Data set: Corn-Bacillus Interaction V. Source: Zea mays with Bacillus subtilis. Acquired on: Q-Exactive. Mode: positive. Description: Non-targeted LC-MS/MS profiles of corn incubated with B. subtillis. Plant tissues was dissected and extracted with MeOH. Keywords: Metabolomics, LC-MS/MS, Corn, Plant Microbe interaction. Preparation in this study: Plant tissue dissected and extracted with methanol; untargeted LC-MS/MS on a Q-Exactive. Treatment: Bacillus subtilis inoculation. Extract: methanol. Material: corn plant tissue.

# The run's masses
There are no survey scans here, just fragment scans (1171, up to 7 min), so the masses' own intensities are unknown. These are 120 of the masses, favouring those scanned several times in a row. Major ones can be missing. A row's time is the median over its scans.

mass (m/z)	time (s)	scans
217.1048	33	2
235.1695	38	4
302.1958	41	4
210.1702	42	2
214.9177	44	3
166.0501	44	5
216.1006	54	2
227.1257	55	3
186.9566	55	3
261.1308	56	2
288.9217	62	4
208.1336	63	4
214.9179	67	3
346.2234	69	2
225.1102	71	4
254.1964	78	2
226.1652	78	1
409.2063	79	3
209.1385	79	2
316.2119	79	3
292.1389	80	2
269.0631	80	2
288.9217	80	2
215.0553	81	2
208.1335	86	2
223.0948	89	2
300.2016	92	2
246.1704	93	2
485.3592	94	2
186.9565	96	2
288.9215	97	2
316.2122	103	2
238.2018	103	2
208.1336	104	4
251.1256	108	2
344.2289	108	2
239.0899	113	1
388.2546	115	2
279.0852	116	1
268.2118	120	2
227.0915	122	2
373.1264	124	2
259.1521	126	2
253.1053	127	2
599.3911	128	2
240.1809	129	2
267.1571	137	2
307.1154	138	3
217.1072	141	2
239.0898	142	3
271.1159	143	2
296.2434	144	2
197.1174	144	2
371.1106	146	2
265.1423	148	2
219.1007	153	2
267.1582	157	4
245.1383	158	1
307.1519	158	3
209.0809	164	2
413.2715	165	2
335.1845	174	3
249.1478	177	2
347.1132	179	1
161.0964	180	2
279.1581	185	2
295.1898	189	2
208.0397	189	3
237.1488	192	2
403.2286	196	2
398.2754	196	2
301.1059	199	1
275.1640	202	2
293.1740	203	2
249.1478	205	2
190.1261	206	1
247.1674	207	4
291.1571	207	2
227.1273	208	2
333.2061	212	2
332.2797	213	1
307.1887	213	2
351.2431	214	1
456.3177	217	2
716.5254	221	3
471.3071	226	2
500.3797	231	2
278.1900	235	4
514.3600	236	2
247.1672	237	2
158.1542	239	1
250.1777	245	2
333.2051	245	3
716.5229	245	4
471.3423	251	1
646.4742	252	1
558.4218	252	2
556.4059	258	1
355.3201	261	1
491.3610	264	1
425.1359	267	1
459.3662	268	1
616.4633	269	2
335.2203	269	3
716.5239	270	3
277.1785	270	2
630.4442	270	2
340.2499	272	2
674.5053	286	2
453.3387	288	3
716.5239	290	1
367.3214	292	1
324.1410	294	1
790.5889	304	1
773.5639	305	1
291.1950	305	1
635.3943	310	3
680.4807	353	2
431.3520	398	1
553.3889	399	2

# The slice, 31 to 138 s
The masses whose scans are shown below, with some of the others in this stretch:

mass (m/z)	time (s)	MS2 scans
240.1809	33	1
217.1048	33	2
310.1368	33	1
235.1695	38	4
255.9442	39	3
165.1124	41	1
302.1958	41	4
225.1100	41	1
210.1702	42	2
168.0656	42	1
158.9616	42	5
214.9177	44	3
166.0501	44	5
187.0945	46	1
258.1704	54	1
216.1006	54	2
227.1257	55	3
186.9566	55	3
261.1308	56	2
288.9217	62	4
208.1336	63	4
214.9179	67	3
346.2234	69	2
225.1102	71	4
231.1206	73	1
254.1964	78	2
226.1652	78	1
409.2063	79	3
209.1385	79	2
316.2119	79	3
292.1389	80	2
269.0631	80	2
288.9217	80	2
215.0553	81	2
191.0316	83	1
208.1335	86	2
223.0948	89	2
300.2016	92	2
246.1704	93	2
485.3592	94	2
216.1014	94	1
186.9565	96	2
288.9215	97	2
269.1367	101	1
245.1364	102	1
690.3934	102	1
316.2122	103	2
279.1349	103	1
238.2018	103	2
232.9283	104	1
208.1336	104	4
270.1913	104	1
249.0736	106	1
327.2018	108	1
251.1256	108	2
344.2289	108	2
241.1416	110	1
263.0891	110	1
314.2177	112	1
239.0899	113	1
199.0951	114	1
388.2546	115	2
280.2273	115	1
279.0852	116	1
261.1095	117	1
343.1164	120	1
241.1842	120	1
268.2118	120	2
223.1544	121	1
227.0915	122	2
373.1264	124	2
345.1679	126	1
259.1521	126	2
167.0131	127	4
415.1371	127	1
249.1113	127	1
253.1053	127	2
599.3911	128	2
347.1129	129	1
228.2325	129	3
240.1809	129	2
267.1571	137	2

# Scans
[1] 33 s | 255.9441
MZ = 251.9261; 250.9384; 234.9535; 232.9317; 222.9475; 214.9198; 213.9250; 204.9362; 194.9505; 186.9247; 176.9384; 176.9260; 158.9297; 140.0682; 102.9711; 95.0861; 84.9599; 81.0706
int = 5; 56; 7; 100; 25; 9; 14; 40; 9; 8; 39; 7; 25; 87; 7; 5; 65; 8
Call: Likely inorganic or metal-containing ion.

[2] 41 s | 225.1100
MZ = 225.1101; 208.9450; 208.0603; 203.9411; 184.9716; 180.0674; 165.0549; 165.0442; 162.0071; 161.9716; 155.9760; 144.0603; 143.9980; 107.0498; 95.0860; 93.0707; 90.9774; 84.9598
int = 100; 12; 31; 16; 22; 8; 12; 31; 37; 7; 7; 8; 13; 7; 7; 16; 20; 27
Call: Best ion formula, uncertain: C10H18NaO4+. Much of the strong signal is not assigned to this ion.

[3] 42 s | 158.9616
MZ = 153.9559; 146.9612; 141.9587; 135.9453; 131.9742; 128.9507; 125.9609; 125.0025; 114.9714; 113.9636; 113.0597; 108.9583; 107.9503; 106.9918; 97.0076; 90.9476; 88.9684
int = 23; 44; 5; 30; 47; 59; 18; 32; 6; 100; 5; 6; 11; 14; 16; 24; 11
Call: Likely salt cluster ion.

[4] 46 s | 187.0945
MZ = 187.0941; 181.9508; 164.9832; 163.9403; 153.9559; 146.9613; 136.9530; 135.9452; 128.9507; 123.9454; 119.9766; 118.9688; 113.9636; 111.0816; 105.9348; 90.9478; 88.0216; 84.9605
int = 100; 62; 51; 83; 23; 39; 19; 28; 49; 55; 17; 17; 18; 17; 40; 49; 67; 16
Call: The ion is C7H16NaO4+. This ion alone may not settle the call. Much of the strong signal is not assigned to this ion.

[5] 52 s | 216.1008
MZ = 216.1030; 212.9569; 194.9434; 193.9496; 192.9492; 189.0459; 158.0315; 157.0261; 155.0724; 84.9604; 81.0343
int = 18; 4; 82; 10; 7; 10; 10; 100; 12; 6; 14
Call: Best ion formula, uncertain: C11H15NNaO2+. This ion alone may not settle the call.
Peaks:
- 81.0343 C5H5O+
- 157.0261 C8H6NaO2+ loss of C3H9N

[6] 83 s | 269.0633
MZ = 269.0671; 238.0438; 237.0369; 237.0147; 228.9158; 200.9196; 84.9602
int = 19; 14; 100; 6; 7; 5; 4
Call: Best ion formula, uncertain: C10H14NaO7+. This ion alone may not settle the call.
Peaks:
- 237.0369 C9H10NaO6+ loss of CH4O
- 238.0438 C9H11NaO6+•

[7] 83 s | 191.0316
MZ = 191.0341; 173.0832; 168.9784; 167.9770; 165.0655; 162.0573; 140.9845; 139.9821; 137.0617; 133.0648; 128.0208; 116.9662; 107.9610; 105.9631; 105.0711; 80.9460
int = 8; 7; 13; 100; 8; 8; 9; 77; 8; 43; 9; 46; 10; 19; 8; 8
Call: Likely inorganic or metal-containing ion.

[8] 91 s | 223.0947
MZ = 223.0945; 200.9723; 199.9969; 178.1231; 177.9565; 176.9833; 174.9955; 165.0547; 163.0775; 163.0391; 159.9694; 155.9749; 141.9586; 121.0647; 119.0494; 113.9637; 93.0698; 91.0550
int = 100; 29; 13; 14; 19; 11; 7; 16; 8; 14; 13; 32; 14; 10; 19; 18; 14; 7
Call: Best ion formula, uncertain: C10H16NaO4+. This scan alone may not settle the call.

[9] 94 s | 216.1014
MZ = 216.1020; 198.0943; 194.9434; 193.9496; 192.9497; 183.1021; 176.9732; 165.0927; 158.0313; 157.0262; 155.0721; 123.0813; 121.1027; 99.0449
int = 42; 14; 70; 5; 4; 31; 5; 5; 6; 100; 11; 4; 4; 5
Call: The ion is C11H15NNaO2+. This ion alone may not settle the call.

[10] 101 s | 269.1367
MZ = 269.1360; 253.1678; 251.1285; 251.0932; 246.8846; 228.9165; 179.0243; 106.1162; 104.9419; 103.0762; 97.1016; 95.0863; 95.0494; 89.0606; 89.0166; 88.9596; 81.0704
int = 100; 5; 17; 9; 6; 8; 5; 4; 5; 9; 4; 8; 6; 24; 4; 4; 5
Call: Tentative formulas, best first: C14H21O5+ 0.83. If C14H21O5+: peaks explained: 251.1285 C14H19O4+, 103.0762 C5H11O2+, 97.1016 C7H13+, 95.0863 C7H11+, 95.0494 C6H7O+, 89.0606 C4H9O2+, 81.0704 C6H9+. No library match.

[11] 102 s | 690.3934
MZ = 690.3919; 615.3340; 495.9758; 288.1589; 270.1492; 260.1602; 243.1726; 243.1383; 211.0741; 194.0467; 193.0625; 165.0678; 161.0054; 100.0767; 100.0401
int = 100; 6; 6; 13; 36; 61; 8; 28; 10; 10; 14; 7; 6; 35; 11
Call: By mass alone: 100.0767 C5H10NO+, 100.0401 C4H6NO2+. No formula scored well. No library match.

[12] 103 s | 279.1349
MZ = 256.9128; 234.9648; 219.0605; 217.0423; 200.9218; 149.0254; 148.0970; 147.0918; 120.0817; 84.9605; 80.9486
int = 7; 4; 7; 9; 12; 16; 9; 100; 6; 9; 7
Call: Neutral losses: C5H8O4 to 147.0918. By mass alone: 120.0817 C8H10N+. Tentative formulas, best first: C14H19N2O4+ 0.19. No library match.

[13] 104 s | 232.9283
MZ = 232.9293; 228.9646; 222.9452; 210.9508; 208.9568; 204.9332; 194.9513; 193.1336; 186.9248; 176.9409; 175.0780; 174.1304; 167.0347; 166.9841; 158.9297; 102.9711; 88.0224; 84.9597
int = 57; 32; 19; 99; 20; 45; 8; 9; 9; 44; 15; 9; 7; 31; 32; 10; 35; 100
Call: Likely inorganic or metal-containing ion.

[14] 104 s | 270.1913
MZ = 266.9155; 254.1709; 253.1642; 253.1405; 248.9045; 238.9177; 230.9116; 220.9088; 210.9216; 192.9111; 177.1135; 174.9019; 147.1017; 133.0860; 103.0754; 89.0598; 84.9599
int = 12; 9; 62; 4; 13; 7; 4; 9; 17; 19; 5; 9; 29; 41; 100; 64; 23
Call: [M+NH4]+ of C11H24O6, probably 2,5,8,11,14-Pentaoxahexadecan-16-ol, COCCOCCOCCOCCOCCO.
Peaks:
- 89.0598 C4H9O2+
- 103.0754 C5H11O2+
- 133.0860 C6H13O3+
- 147.1017 C7H15O3+
- 253.1642 C11H25O6+ loss of NH3
Ranked candidates for C11H24O6 [M+NH4]+:
- 2,5,8,11,14-Pentaoxahexadecan-16-ol, COCCOCCOCCOCCOCCO, p=0.79
- other, p=0.21

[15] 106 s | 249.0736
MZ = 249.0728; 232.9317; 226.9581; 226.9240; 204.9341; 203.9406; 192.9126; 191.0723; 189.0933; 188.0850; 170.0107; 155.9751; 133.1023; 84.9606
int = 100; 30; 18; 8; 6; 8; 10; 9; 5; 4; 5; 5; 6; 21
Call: Best ion formula, uncertain: C11H14NaO5+. This ion alone may not settle the call.

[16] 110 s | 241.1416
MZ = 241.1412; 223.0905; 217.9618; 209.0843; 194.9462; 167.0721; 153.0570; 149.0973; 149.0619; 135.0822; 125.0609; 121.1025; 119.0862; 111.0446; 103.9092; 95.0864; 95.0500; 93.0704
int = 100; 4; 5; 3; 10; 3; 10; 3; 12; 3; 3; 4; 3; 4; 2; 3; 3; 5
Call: No formula scored well. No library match.

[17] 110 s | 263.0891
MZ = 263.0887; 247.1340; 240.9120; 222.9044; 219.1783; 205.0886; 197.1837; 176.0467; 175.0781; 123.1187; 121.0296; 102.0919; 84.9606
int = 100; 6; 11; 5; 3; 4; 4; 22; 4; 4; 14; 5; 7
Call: Best ion formula, uncertain: C12H16NaO5+. This scan alone may not settle the call.

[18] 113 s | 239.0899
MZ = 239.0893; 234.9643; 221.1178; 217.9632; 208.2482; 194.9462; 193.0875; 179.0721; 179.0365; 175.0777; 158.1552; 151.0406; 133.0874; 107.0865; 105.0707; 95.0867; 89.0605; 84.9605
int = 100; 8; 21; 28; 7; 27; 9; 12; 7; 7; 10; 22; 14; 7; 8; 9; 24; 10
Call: Best ion formula, uncertain: C10H16NaO5+. This ion alone may not settle the call.

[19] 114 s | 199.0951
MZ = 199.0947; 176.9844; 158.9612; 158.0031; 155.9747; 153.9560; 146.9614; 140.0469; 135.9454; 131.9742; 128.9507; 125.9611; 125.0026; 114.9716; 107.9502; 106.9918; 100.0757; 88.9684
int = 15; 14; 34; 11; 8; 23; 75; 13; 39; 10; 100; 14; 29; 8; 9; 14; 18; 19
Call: Best ion formula, uncertain: C10H15O4+. This spectrum alone may not be enough to confirm it. Much of the strong signal is not assigned to this ion.

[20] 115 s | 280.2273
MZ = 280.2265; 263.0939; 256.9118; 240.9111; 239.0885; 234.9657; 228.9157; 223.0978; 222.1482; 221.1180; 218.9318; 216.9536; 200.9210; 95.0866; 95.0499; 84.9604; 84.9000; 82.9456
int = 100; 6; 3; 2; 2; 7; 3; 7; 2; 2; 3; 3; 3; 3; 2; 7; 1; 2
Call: Best ion formula, uncertain: C17H30NO2+.

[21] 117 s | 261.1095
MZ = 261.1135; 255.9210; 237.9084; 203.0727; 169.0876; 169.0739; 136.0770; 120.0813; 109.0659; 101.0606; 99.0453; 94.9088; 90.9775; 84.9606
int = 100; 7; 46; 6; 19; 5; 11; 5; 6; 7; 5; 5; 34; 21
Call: By mass alone: 101.0606 C5H9O2+. No formula scored well. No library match.

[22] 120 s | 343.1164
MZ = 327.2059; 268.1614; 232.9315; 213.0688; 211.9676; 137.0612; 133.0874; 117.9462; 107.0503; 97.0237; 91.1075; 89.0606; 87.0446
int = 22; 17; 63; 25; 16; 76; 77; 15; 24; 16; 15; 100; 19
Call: By mass alone: 89.0606 C4H9O2+, 87.0446 C4H7O2+. Possible markers: 89.0606 (polyethylene glycol unit). No formula scored well. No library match.

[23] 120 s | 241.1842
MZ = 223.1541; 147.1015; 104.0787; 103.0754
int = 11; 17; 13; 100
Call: C10H22O5, seen as [M+NH4]+; assigned to Tetraglyme, COCCOCCOCCOCCOC. The selected precursor is its M+1 isotope peak.

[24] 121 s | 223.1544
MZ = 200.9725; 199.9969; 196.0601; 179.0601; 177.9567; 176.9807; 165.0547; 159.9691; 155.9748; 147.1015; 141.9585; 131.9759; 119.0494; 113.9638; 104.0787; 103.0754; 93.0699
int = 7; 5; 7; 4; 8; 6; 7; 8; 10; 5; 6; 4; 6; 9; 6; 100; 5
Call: [M+H]+ of C10H22O5; probably Tetraglyme, COCCOCCOCCOCCOC or a near isomer.
Peaks:
- 93.0699 C7H9+
- 103.0754 C5H11O2+
- 147.1015 C7H15O3+ loss of C3H8O2
Ranked candidates for C10H22O5 [M+H]+:
- Tetraglyme, COCCOCCOCCOCCOC, p=0.44
- other, p=0.56

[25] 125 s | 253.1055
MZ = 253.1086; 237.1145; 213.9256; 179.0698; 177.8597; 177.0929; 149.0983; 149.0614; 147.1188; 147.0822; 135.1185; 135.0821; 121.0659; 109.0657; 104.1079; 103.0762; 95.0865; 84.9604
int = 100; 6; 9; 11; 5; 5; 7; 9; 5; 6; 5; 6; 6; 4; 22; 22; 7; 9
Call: By mass alone: 109.0657 C7H9O+, 104.1079 C5H14NO+, 103.0762 C5H11O2+, 95.0865 C7H11+. Possible markers: 104.1079 (choline). No formula scored well. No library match.

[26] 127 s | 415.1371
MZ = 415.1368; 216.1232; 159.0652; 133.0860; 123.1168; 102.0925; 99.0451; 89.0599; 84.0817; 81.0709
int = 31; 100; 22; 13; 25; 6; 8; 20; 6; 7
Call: By mass alone: 123.1168 C9H15+, 102.0925 C5H12NO+, 99.0451 C5H7O2+, 89.0599 C4H9O2+, 84.0817 C5H10N+, 81.0709 C6H9+. Possible markers: 89.0599 (polyethylene glycol unit). No formula scored well. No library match.

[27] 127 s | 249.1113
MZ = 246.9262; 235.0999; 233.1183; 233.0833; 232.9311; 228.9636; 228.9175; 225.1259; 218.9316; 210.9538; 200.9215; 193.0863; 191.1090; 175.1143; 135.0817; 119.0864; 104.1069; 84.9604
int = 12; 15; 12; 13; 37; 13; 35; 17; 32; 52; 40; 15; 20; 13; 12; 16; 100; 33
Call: By mass alone: 119.0864 C9H11+, 104.1069 C5H14NO+. Possible markers: 104.1069 (choline). No formula scored well. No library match.

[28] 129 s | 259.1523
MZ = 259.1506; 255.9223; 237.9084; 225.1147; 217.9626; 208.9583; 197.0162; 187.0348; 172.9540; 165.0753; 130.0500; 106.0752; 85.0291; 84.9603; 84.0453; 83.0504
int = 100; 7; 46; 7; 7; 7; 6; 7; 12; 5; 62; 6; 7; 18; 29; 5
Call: By mass alone: 84.0453 C4H6NO+. Possible markers: 84.0453 (glutamate or glutamine fragment). No formula scored well. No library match.

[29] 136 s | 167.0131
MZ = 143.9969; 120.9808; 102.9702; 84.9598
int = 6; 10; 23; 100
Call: Likely inorganic or metal-containing ion.

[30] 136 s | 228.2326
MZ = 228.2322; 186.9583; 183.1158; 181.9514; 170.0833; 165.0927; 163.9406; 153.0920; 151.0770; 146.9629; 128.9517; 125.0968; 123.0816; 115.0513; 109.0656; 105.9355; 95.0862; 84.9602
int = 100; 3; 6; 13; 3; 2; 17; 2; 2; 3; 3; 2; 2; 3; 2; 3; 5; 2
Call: Best ion formula, uncertain: C14H30NO+. This scan alone may not settle the call.

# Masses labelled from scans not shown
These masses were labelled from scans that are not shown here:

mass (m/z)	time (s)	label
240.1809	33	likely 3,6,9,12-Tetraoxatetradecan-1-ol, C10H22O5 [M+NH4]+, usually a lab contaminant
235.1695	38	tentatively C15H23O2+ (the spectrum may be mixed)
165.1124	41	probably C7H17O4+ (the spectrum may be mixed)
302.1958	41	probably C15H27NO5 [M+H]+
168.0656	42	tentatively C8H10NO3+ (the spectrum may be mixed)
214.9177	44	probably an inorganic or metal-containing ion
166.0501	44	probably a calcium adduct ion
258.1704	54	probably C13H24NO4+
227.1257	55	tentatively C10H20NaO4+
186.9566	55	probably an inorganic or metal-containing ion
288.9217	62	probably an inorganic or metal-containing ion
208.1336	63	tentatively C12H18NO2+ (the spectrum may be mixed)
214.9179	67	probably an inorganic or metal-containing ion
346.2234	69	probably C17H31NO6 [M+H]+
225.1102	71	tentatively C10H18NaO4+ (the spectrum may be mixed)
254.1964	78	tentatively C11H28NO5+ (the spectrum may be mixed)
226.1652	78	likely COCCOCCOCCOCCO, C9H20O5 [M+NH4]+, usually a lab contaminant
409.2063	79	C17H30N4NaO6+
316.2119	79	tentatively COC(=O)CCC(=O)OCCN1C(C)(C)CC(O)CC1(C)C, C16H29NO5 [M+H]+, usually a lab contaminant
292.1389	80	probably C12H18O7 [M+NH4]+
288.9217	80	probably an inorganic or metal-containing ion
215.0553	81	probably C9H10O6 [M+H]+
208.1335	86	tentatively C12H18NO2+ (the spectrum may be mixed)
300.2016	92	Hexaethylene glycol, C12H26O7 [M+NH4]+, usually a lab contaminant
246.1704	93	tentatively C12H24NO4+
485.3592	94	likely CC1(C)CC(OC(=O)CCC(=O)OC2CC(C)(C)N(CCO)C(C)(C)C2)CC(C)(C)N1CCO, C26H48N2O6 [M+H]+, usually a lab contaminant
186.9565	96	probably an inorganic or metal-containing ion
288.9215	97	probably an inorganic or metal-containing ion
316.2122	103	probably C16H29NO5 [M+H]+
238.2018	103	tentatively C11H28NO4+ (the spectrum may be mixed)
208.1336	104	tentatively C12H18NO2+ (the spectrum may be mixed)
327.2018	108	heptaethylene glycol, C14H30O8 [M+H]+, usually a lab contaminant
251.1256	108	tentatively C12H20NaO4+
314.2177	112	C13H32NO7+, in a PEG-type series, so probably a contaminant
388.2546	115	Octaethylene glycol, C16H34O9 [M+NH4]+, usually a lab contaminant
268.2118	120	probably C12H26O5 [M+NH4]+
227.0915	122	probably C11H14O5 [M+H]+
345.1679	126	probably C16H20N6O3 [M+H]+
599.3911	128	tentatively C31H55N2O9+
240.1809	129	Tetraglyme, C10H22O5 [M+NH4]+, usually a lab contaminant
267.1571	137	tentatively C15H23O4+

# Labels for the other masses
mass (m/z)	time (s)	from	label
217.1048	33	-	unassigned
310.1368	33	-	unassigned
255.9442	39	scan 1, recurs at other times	probably an inorganic or metal-containing ion (perhaps background, or a peak's tail)
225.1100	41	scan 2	tentatively C10H18NaO4+ (the spectrum may be mixed)
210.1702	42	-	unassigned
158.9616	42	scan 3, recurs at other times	probably a salt cluster ion (perhaps background, or a peak's tail)
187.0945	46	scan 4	probably C7H16NaO4+ (the spectrum may be mixed)
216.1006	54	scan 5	tentatively C11H15NNaO2+
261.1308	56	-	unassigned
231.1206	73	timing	probably [M+Na]+ of the molecule that gives 226.1652 (likely COCCOCCOCCOCCO), usually a lab contaminant
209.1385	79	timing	probably [M+H]+ of the molecule that gives 226.1652 (likely COCCOCCOCCOCCO), usually a lab contaminant
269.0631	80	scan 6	tentatively C10H14NaO7+
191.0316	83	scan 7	probably an inorganic or metal-containing ion
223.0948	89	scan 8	tentatively C10H16NaO4+
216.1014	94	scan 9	probably C11H15NNaO2+
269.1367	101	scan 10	unassigned
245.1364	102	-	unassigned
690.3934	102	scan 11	unassigned
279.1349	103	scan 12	unassigned
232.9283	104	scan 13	probably an inorganic or metal-containing ion
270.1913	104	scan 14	likely 2,5,8,11,14-Pentaoxahexadecan-16-ol, C11H24O6 [M+NH4]+, usually a lab contaminant
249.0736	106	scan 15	tentatively C11H14NaO5+
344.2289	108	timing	probably [M+NH4]+ of the molecule that gives 327.2018 (heptaethylene glycol), usually a lab contaminant
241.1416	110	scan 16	unassigned
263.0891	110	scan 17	tentatively C12H16NaO5+
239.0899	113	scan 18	tentatively C10H16NaO5+
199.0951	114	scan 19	tentatively C10H15O4+ (the spectrum may be mixed)
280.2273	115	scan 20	tentatively C17H30NO2+
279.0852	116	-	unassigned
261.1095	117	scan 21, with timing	probably [M+K]+ of the molecule that gives 223.1544 (likely Tetraglyme or an isomer), usually a lab contaminant
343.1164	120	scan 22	unassigned
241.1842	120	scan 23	perhaps an isotope peak of C10H26NO5+
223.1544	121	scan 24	likely Tetraglyme or an isomer, C10H22O5 [M+H]+, usually a lab contaminant
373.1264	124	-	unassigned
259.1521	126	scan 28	unassigned
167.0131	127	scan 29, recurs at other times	probably an inorganic or metal-containing ion (perhaps background, or a peak's tail)
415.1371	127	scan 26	unassigned
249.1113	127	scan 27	unassigned
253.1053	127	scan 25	unassigned
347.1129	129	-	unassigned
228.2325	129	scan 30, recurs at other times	tentatively C14H30NO+ (perhaps background, or a peak's tail)

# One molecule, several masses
- At 78 s, 3 masses probably come from one molecule, likely COCCOCCOCCOCCO (C9H20O5), usually a lab contaminant: 226.1652 [M+NH4]+, 209.1385 [M+H]+ and 231.1206 [M+Na]+.
- At 108 s, 2 masses probably come from one molecule, heptaethylene glycol (C14H30O8), usually a lab contaminant: 327.2018 [M+H]+ and 344.2289 [M+NH4]+.
- At 121 s, 2 masses probably come from one molecule, likely Tetraglyme or an isomer (C10H22O5), usually a lab contaminant: 223.1544 [M+H]+ and 261.1095 [M+K]+.